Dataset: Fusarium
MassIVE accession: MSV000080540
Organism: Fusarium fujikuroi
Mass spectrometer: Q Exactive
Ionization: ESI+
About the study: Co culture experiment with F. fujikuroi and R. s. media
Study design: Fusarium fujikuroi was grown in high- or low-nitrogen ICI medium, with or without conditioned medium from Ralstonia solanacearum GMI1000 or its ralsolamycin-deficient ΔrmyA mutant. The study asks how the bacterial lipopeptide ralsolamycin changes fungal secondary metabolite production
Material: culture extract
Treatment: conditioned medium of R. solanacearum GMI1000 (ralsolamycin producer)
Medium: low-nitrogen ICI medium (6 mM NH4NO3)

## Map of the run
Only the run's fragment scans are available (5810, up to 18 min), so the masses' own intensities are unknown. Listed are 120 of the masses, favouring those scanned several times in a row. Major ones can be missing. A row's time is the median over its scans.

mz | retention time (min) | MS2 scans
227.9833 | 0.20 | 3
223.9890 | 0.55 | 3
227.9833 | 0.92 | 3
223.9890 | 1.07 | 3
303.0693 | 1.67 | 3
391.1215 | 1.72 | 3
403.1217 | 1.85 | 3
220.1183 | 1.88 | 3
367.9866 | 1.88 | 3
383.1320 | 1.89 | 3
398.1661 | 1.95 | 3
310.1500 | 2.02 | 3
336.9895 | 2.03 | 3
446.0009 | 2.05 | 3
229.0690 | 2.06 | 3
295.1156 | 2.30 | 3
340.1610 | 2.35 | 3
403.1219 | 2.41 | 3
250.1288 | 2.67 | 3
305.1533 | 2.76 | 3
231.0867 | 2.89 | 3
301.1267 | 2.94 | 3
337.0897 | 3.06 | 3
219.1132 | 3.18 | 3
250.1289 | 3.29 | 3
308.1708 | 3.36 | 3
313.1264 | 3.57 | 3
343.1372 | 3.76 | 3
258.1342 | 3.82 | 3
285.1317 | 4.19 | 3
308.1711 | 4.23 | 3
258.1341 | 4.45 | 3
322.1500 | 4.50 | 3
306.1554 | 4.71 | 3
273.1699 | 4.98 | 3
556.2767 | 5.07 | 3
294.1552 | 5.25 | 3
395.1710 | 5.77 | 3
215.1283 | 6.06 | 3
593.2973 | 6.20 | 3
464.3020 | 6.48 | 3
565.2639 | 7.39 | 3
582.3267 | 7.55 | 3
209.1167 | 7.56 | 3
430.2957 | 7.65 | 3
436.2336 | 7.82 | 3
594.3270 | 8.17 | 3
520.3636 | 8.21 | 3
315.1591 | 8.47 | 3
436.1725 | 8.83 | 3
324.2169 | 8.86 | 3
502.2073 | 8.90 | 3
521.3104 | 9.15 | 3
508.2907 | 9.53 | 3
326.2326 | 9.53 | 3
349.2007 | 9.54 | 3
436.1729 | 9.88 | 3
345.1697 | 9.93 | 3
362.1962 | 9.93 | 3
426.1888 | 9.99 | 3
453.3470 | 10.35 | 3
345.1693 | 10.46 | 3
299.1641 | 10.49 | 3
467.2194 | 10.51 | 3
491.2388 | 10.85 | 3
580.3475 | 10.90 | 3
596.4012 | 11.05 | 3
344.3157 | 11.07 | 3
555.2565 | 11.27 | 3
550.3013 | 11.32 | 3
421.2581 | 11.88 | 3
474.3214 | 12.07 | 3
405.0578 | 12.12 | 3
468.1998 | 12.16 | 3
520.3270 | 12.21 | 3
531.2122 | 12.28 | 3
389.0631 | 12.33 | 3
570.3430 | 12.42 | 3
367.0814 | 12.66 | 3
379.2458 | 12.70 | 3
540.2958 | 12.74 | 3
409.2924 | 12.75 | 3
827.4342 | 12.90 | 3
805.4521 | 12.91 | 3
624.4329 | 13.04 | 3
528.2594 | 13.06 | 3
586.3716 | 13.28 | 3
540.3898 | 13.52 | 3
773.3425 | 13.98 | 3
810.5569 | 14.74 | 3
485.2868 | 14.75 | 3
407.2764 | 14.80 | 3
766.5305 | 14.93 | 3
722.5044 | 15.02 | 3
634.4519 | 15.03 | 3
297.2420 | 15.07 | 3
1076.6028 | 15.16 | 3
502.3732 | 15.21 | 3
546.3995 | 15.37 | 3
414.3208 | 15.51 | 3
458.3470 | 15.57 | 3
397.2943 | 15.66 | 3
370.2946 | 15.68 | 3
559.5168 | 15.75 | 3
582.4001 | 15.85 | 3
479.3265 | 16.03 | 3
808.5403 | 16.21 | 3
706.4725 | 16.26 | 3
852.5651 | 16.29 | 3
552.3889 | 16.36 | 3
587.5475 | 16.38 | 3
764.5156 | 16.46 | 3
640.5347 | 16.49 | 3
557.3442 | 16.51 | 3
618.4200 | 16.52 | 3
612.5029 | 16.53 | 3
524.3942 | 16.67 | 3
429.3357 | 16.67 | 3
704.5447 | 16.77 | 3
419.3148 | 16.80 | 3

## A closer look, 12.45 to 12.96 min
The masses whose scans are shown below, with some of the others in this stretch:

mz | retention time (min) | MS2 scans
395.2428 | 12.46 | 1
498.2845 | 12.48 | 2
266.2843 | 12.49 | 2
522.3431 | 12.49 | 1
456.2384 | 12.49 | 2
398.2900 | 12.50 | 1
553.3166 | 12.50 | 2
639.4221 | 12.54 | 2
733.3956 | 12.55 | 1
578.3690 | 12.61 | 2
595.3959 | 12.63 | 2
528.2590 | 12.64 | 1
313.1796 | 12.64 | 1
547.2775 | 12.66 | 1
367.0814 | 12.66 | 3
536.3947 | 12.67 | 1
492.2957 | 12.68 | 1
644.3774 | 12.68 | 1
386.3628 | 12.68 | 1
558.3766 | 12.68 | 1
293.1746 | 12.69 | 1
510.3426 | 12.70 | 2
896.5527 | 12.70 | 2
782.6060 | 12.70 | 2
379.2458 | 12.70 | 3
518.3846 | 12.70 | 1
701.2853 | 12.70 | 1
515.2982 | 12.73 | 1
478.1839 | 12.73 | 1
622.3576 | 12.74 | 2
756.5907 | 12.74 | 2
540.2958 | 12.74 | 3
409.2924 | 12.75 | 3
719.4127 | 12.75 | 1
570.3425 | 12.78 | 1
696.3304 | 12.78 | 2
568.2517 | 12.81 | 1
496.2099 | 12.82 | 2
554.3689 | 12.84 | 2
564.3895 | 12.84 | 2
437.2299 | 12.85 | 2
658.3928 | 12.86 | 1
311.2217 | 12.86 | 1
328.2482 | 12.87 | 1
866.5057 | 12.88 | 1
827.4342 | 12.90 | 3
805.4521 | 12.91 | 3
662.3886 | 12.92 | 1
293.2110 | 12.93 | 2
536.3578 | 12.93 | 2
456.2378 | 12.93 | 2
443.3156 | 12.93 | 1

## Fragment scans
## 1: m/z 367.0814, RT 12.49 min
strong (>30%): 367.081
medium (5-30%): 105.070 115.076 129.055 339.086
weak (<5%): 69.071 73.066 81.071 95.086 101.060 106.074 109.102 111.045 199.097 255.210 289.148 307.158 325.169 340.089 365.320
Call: Mass differences fit CO to 339.086. Formula candidates: C20H15O7+, score 0.83. Assuming C20H15O7+: assigned ions: 339.086 C19H15O6+, 111.045 C6H7O2+, 105.070 C8H9+.

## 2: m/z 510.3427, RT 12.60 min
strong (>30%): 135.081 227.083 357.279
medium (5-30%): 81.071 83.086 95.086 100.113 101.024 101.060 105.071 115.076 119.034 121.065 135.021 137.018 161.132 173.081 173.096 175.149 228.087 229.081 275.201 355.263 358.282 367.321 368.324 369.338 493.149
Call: Likely CC(CCC(=O)O)C1CCC2C3C(O)CC4CC(OC(=O)CCC(=O)O)CCC4(C)C3CCC12C or a close isomer (C28H44O7, [M+NH4]+).
Fragment ions:
- m/z 81.071 C6H9+
- m/z 83.086 C6H11+
- m/z 95.086 C7H11+
- m/z 101.024 C4H5O3+
- m/z 101.060 C5H9O2+
- m/z 105.071 C8H9+
- m/z 115.076 C6H11O2+
- m/z 119.034 C4H7O4+
- m/z 161.132 C12H17+
- m/z 173.081 C8H13O4+
- m/z 173.096 C12H13O+
- m/z 175.149 C13H19+
- m/z 275.201 C18H27O2+
- m/z 357.279 C24H37O2+ (loss of C4H11NO5)
- m/z 367.321 C23H43O3+ (loss of C5H5NO4)
- m/z 369.338 C23H45O3+ (loss of C5H3NO4)
Chance of each structure for C28H44O7 [M+NH4]+:
- CC(CCC(=O)O)C1CCC2C3C(O)CC4CC(OC(=O)CCC(=O)O)CCC4(C)C3CCC12C 0.25
- CC(CCC(=O)O)C1CCC2C3CCC4CC(OC(=O)CCC(=O)O)CCC4(C)C3CC(O)C12C 0.08
- other 0.67

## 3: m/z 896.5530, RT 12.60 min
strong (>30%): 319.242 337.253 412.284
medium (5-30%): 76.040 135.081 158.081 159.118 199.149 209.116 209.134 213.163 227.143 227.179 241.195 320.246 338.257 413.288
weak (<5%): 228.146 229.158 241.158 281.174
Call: Small ions: 159.118 C12H15+, 76.040 C2H6NO2+.

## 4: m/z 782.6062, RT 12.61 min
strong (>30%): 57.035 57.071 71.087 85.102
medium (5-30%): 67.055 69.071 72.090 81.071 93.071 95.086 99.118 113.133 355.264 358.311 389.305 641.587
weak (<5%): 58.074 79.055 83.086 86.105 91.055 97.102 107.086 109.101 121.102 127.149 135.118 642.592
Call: Tentative composition C45H85NO7P+.
Fragment ions:
- m/z 57.035 C3H5O+
- m/z 57.071 C4H9+
- m/z 67.055 C5H7+
- m/z 69.071 C5H9+
- m/z 71.087 C5H11+
- m/z 81.071 C6H9+
- m/z 83.086 C6H11+
- m/z 85.102 C6H13+
- m/z 93.071 C7H9+
- m/z 95.086 C7H11+
- m/z 97.102 C7H13+
- m/z 99.118 C7H15+
- m/z 107.086 C8H11+
- m/z 113.133 C8H17+
- m/z 121.102 C9H13+
- m/z 358.311 C24H40NO+
- m/z 389.305 C25H41O3+
- m/z 641.587 C43H77O3+ (loss of C2H8NO4P)

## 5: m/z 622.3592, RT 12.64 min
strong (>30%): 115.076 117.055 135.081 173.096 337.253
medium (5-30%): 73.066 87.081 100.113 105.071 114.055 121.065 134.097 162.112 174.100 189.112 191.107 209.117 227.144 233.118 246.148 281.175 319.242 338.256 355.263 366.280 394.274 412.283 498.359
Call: Formula candidates: C33H52NO10+, score 0.59. Assuming C33H52NO10+: fragments: 498.359 C31H48NO4+, 394.274 C26H36NO2+, 366.280 C25H36NO+, 355.263 C24H35O2+, 337.253 C24H33O+, 319.242 C24H31+, 281.175 C16H25O4+, 233.118 C14H17O3+, 227.144 C16H19O+, 191.107 C12H15O2+, 189.112 C9H17O4+, 173.096 C12H13O+, 162.112 C7H16NO3+, 117.055 C5H9O3+, 115.076 C6H11O2+, 105.071 C8H9+, 87.081 C5H11O+, 73.066 C4H9O+.

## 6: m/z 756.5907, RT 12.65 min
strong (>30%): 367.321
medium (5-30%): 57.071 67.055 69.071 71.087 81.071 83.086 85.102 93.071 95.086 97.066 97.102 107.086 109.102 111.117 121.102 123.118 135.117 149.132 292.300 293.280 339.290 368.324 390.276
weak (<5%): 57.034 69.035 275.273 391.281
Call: Ion C43H83NO7P+, likely [M+H]+ of C43H82NO7P; structure open. Likely class: Glycerophospholipids.
Fragment ions:
- m/z 57.034 C3H5O+
- m/z 57.071 C4H9+
- m/z 67.055 C5H7+
- m/z 69.035 C4H5O+
- m/z 69.071 C5H9+
- m/z 71.087 C5H11+
- m/z 81.071 C6H9+
- m/z 83.086 C6H11+
- m/z 85.102 C6H13+
- m/z 93.071 C7H9+
- m/z 95.086 C7H11+
- m/z 97.066 C6H9O+
- m/z 97.102 C7H13+
- m/z 107.086 C8H11+
- m/z 109.102 C8H13+
- m/z 111.117 C8H15+
- m/z 121.102 C9H13+
- m/z 123.118 C9H15+
- m/z 135.117 C10H15+
- m/z 149.132 C11H17+
- m/z 275.273 C20H35+
- m/z 292.300 C20H38N+
- m/z 339.290 C21H39O3+
- m/z 367.321 C23H43O3+
- m/z 390.276 C20H41NO4P+

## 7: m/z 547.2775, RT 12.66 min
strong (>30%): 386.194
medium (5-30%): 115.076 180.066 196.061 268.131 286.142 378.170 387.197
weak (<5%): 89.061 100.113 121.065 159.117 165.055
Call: Small ions: 115.076 C6H11O2+. Formula candidates: C25H44N2O9P+, score 0.10.

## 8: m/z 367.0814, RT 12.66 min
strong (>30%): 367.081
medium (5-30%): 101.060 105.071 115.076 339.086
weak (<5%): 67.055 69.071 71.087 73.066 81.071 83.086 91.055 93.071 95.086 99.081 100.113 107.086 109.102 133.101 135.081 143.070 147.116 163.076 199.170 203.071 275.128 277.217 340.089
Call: Mass differences fit CO to 339.086. Formula candidates: C20H15O7+, score 0.86. Assuming C20H15O7+: assigned product ions: 339.086 C19H15O6+, 203.071 C12H11O3+, 105.071 C8H9+, 91.055 C7H7+, 67.055 C5H7+.

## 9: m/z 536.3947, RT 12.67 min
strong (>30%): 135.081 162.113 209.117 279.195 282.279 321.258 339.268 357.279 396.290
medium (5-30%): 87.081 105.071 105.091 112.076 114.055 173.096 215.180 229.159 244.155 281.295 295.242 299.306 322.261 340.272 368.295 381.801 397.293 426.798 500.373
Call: Ion C31H54NO6+, likely [M+H]+ of C31H53NO6; structure open.
Fragment ions:
- m/z 87.081 C5H11O+
- m/z 105.071 C8H9+
- m/z 105.091 C5H13O2+
- m/z 112.076 C6H10NO+
- m/z 114.055 C5H8NO2+
- m/z 162.113 C7H16NO3+
- m/z 173.096 C12H13O+
- m/z 209.117 C12H17O3+
- m/z 215.180 C16H23+
- m/z 229.159 C16H21O+
- m/z 244.155 C12H22NO4+
- m/z 279.195 C17H27O3+
- m/z 282.279 C18H36NO+
- m/z 357.279 C24H37O2+ (loss of C7H17NO4)
- m/z 396.290 C23H40O5+•
- m/z 500.373 C31H50NO4+ (loss of 2 H2O)

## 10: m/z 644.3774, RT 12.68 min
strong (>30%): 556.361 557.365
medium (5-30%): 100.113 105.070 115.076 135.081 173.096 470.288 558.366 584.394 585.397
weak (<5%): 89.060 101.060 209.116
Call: Small ions: 115.076 C6H11O2+, 105.070 C8H9+, 100.113 C6H14N+.

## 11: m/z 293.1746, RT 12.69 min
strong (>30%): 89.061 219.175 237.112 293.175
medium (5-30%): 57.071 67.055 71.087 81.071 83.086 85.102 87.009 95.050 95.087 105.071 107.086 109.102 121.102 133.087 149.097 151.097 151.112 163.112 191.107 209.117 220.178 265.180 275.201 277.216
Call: Ion C17H25O4+, likely [M+H]+ of C17H24O4; structure open.
Fragment ions:
- m/z 57.071 C4H9+
- m/z 67.055 C5H7+
- m/z 71.087 C5H11+
- m/z 81.071 C6H9+
- m/z 83.086 C6H11+
- m/z 85.102 C6H13+
- m/z 87.009 C3H3O3+
- m/z 95.050 C6H7O+ (loss of C11H18O3)
- m/z 95.087 C7H11+ (loss of C10H14O4)
- m/z 105.071 C8H9+ (loss of C9H16O4)
- m/z 107.086 C8H11+ (loss of C9H14O4)
- m/z 109.102 C8H13+ (loss of C9H12O4)
- m/z 121.102 C9H13+ (loss of C8H12O4)
- m/z 149.097 C10H13O+ (loss of C7H12O3)
- m/z 151.097 C6H15O4+ (loss of C11H10)
- m/z 151.112 C10H15O+ (loss of C7H10O3)
- m/z 163.112 C11H15O+ (loss of C6H10O3)
- m/z 191.107 C12H15O2+ (loss of C5H10O2)
- m/z 209.117 C12H17O3+ (loss of C5H8O)
- m/z 219.175 C15H23O+ (loss of C2H2O3)
- m/z 237.112 C13H17O4+ (loss of C4H8)
- m/z 265.180 C16H25O3+ (loss of CO)
- m/z 293.175 precursor

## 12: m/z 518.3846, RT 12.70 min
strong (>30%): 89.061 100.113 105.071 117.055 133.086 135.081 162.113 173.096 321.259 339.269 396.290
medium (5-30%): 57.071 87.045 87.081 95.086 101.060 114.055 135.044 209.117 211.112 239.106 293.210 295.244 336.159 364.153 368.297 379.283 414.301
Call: Tentative composition C31H52NO5+.
Fragment ions:
- m/z 57.071 C4H9+
- m/z 87.045 C4H7O2+
- m/z 87.081 C5H11O+
- m/z 95.086 C7H11+
- m/z 100.113 C6H14N+
- m/z 101.060 C5H9O2+
- m/z 105.071 C8H9+
- m/z 114.055 C5H8NO2+
- m/z 117.055 C5H9O3+
- m/z 135.044 C8H7O2+
- m/z 162.113 C7H16NO3+
- m/z 173.096 C12H13O+
- m/z 209.117 C12H17O3+
- m/z 211.112 C15H15O+
- m/z 239.106 C16H15O2+
- m/z 295.244 C22H31+
- m/z 339.269 C24H35O+ (loss of C7H17NO4)
- m/z 368.297 C25H38NO+ (loss of C6H14O4)
- m/z 396.290 C23H40O5+•
- m/z 414.301 C26H40NO3+ (loss of C5H12O2)

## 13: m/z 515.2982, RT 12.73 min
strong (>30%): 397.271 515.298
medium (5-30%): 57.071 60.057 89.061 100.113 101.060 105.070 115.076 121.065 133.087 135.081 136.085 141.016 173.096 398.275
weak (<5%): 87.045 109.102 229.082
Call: Appears at about the same time as scan 2, and the two masses fit one molecule, C28H44O7, as [M+NH4]+ there and [M+Na]+ here. So this ion is probably C28H44NaO7+.
Fragment ions:
- m/z 57.071 C4H9+
- m/z 87.045 C4H7O2+
- m/z 101.060 C5H9O2+
- m/z 105.070 C8H9+
- m/z 109.102 C8H13+
- m/z 115.076 C6H11O2+
- m/z 141.016 C4H6NaO4+
- m/z 173.096 C12H13O+
- m/z 397.271 C24H38NaO3+ (loss of C4H6O4)
- m/z 515.298 precursor
Chance of each structure for C28H44O7 [M+Na]+:
- CC(CCC(=O)O)C1CCC2C3C(O)CC4CC(OC(=O)CCC(=O)O)CCC4(C)C3CCC12C 0.18
- CC(CCC(=O)O)C1CCC2C3CCC4CC(OC(=O)CCC(=O)O)CCC4(C)C3CC(O)C12C 0.10
- other 0.72

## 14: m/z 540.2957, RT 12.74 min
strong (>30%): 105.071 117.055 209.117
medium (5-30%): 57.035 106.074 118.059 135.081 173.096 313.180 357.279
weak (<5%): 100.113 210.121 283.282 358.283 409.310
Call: Tentative composition C31H42NO7+.
Fragment ions:
- m/z 57.035 C3H5O+
- m/z 105.071 C8H9+
- m/z 117.055 C5H9O3+
- m/z 173.096 C12H13O+
- m/z 209.117 C12H17O3+
- m/z 313.180 C20H25O3+
- m/z 357.279 C24H37O2+ (loss of C7H5NO5)
- m/z 409.310 C28H41O2+ (loss of C3HNO5)

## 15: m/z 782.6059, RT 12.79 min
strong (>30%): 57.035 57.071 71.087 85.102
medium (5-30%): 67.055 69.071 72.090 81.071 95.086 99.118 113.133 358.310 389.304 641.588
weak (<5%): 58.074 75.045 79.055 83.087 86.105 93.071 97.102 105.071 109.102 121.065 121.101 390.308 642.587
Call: Tentative composition C45H85NO7P+.
Fragment ions:
- m/z 57.035 C3H5O+
- m/z 57.071 C4H9+
- m/z 67.055 C5H7+
- m/z 69.071 C5H9+
- m/z 71.087 C5H11+
- m/z 81.071 C6H9+
- m/z 83.087 C6H11+
- m/z 85.102 C6H13+
- m/z 93.071 C7H9+
- m/z 95.086 C7H11+
- m/z 99.118 C7H15+
- m/z 113.133 C8H17+
- m/z 121.101 C9H13+
- m/z 358.310 C24H40NO+
- m/z 389.304 C25H41O3+
- m/z 641.588 C43H77O3+ (loss of C2H8NO4P)

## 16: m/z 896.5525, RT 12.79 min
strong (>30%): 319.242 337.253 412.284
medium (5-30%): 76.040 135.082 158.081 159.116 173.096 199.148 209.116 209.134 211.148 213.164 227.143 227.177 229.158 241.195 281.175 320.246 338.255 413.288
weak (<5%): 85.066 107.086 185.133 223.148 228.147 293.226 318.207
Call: Small ions: 76.040 C2H6NO2+.

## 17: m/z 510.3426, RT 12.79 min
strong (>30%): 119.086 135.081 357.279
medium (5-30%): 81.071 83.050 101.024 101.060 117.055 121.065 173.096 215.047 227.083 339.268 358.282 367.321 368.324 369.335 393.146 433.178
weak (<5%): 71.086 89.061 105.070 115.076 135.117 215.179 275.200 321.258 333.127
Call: Likely CC(CCC(=O)O)C1CCC2C3C(O)CC4CC(OC(=O)CCC(=O)O)CCC4(C)C3CCC12C or a close isomer (C28H44O7, [M+NH4]+).
Fragment ions:
- m/z 71.086 C5H11+
- m/z 81.071 C6H9+
- m/z 83.050 C5H7O+
- m/z 101.024 C4H5O3+
- m/z 101.060 C5H9O2+
- m/z 105.070 C8H9+
- m/z 115.076 C6H11O2+
- m/z 117.055 C5H9O3+
- m/z 119.086 C9H11+
- m/z 135.117 C10H15+
- m/z 173.096 C12H13O+
- m/z 215.179 C16H23+
- m/z 275.200 C18H27O2+
- m/z 357.279 C24H37O2+ (loss of C4H11NO5)
- m/z 367.321 C23H43O3+ (loss of C5H5NO4)
Chance of each structure for C28H44O7 [M+NH4]+:
- CC(CCC(=O)O)C1CCC2C3C(O)CC4CC(OC(=O)CCC(=O)O)CCC4(C)C3CCC12C 0.24
- CC(CCC(=O)O)C1CCC2C3CCC4CC(OC(=O)CCC(=O)O)CCC4(C)C3CC(O)C12C 0.08
- other 0.68

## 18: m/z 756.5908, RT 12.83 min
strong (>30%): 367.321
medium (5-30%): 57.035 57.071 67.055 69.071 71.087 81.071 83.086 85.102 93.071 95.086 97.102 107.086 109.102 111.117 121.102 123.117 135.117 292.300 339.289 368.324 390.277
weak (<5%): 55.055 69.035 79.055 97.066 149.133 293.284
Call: Ion C43H83NO7P+, likely [M+H]+ of C43H82NO7P; structure open. Likely class: Glycerophospholipids.
Fragment ions:
- m/z 55.055 C4H7+
- m/z 57.035 C3H5O+
- m/z 57.071 C4H9+
- m/z 67.055 C5H7+
- m/z 69.035 C4H5O+
- m/z 69.071 C5H9+
- m/z 71.087 C5H11+
- m/z 79.055 C6H7+
- m/z 81.071 C6H9+
- m/z 83.086 C6H11+
- m/z 85.102 C6H13+
- m/z 93.071 C7H9+
- m/z 95.086 C7H11+
- m/z 97.066 C6H9O+
- m/z 97.102 C7H13+
- m/z 107.086 C8H11+
- m/z 109.102 C8H13+
- m/z 111.117 C8H15+
- m/z 121.102 C9H13+
- m/z 123.117 C9H15+
- m/z 135.117 C10H15+
- m/z 149.133 C11H17+
- m/z 292.300 C20H38N+
- m/z 293.284 C20H37O+
- m/z 339.289 C21H39O3+
- m/z 367.321 C23H43O3+
- m/z 390.277 C20H41NO4P+

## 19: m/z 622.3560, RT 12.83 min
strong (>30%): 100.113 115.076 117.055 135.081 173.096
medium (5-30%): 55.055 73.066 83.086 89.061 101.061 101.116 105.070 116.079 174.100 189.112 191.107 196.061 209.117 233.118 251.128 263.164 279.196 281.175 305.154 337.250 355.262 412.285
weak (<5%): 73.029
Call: Tentative composition C31H53NNaO10+. This ion alone may not settle the call.
Fragment ions:
- m/z 55.055 C4H7+
- m/z 73.029 C3H5O2+
- m/z 73.066 C4H9O+
- m/z 83.086 C6H11+
- m/z 89.061 C4H9O2+
- m/z 100.113 C6H14N+
- m/z 101.061 C5H9O2+
- m/z 105.070 C8H9+
- m/z 115.076 C6H11O2+
- m/z 117.055 C5H9O3+
- m/z 173.096 C12H13O+
- m/z 189.112 C9H17O4+
- m/z 191.107 C12H15O2+
- m/z 196.061 C9H10NO4+
- m/z 209.117 C12H17O3+
- m/z 233.118 C14H17O3+
- m/z 251.128 C14H19O4+
- m/z 279.196 C17H27O3+
- m/z 281.175 C16H25O4+
- m/z 337.250 C22H34NaO+
- m/z 355.262 C22H36NaO2+
- m/z 412.285 C24H39NNaO3+

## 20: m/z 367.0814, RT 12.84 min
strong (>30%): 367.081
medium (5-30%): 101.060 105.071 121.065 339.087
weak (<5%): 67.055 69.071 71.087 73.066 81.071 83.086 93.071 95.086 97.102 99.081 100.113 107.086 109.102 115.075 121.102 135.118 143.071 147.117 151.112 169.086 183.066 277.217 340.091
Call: Mass differences fit CO to 339.087. Small ions: 147.117 C11H15+, 143.071 C7H11O3+, 135.118 C10H15+, 121.102 C9H13+, 109.102 C8H13+, 107.086 C8H11+, 105.071 C8H9+, 101.060 C5H9O2+, 100.113 C6H14N+, 99.081 C6H11O+, 97.102 C7H13+, 95.086 C7H11+, 93.071 C7H9+, 83.086 C6H11+, 81.071 C6H9+, 73.066 C4H9O+, 71.087 C5H11+, 69.071 C5H9+, 67.055 C5H7+.

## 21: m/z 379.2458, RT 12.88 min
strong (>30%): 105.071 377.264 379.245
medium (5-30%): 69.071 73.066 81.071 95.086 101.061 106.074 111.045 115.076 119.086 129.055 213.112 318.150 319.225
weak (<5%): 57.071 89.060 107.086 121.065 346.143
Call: Mass differences fit C2H4O2 to 319.225. Small ions: 129.055 C6H9O3+, 119.086 C9H11+, 115.076 C6H11O2+, 111.045 C6H7O2+, 105.071 C8H9+, 101.061 C5H9O2+, 95.086 C7H11+, 81.071 C6H9+, 73.066 C4H9O+, 69.071 C5H9+.

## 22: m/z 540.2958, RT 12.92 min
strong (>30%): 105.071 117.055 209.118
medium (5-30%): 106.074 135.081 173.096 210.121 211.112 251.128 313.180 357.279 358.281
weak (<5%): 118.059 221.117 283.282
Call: Tentative composition C31H42NO7+.
Fragment ions:
- m/z 105.071 C8H9+
- m/z 117.055 C5H9O3+
- m/z 173.096 C12H13O+
- m/z 209.118 C12H17O3+
- m/z 211.112 C15H15O+
- m/z 221.117 C13H17O3+
- m/z 251.128 C14H19O4+
- m/z 313.180 C20H25O3+
- m/z 357.279 C24H37O2+ (loss of C7H5NO5)

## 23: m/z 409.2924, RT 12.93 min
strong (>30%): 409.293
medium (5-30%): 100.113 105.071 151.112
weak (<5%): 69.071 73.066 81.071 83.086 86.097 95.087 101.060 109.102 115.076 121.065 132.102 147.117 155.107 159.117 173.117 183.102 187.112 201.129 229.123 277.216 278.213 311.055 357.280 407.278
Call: Small ions: 159.117 C12H15+, 147.117 C11H15+, 132.102 C6H14NO2+, 109.102 C8H13+, 105.071 C8H9+, 101.060 C5H9O2+, 100.113 C6H14N+, 95.087 C7H11+, 86.097 C5H12N+, 83.086 C6H11+, 81.071 C6H9+, 73.066 C4H9O+.

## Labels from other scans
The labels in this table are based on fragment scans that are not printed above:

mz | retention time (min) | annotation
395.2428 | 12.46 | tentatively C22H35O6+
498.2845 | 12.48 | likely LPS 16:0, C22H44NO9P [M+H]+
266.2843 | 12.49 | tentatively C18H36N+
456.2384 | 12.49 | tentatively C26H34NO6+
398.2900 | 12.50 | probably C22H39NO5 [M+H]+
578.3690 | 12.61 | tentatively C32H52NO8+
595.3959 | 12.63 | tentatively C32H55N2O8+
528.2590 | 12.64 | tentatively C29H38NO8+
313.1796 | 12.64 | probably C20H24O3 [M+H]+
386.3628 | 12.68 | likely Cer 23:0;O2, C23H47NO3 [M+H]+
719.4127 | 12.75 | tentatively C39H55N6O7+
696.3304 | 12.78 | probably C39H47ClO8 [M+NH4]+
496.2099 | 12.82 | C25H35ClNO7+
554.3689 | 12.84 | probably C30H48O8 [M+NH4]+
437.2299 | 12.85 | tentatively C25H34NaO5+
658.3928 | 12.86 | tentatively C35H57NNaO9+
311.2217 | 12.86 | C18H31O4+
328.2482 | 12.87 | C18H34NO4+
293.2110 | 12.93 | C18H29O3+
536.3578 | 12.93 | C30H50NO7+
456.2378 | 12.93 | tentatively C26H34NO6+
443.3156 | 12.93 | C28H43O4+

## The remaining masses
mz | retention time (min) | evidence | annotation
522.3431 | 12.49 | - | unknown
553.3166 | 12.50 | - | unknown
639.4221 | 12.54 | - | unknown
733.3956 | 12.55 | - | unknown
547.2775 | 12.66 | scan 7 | unknown
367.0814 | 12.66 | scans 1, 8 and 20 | unknown
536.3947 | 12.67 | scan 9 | probably C31H53NO6 [M+H]+
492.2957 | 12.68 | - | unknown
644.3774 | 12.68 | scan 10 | unknown
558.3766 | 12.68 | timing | probably [M+Na]+ of the molecule that gives 536.3947 (C31H53NO6)
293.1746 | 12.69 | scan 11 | probably C17H24O4 [M+H]+
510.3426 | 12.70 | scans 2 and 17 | likely CC(CCC(=O)O)C1CCC2C3C(O)CC4CC(OC(=O)CCC(=O)O)CCC4(C)C3CCC12C or an isomer, C28H44O7 [M+NH4]+
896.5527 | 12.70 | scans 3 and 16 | unknown
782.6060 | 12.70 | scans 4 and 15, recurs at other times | tentatively C45H85NO7P+ (perhaps background, or a peak's tail)
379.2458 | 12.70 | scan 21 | unknown
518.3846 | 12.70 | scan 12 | tentatively C31H52NO5+
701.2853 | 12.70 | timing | probably [M+Na]+ of the molecule that gives 696.3304 (C39H47ClO8)
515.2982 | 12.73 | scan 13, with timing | probably [M+Na]+ of the molecule that gives 510.3426 (C28H44O7)
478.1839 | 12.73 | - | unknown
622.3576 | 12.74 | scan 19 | tentatively C31H53NNaO10+
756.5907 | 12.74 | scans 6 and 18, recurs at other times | probably C43H82NO7P [M+H]+ (perhaps background, or a peak's tail)
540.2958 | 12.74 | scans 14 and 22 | tentatively C31H42NO7+
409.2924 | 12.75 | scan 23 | unknown
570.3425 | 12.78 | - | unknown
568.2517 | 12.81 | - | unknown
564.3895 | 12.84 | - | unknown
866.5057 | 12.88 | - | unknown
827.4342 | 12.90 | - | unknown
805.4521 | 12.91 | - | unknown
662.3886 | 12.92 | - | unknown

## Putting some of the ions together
- At 12.67 min, 2 masses probably come from one molecule, C31H53NO6: 536.3947 [M+H]+ and 558.3766 [M+Na]+.
- At 12.70 min, 2 masses probably come from one molecule, likely CC(CCC(=O)O)C1CCC2C3C(O)CC4CC(OC(=O)CCC(=O)O)CCC4(C)C3CCC12C or an isomer (C28H44O7): 510.3426 [M+NH4]+ and 515.2982 [M+Na]+.
- At 12.78 min, 2 masses probably come from one molecule, C39H47ClO8: 696.3304 [M+NH4]+ and 701.2853 [M+Na]+.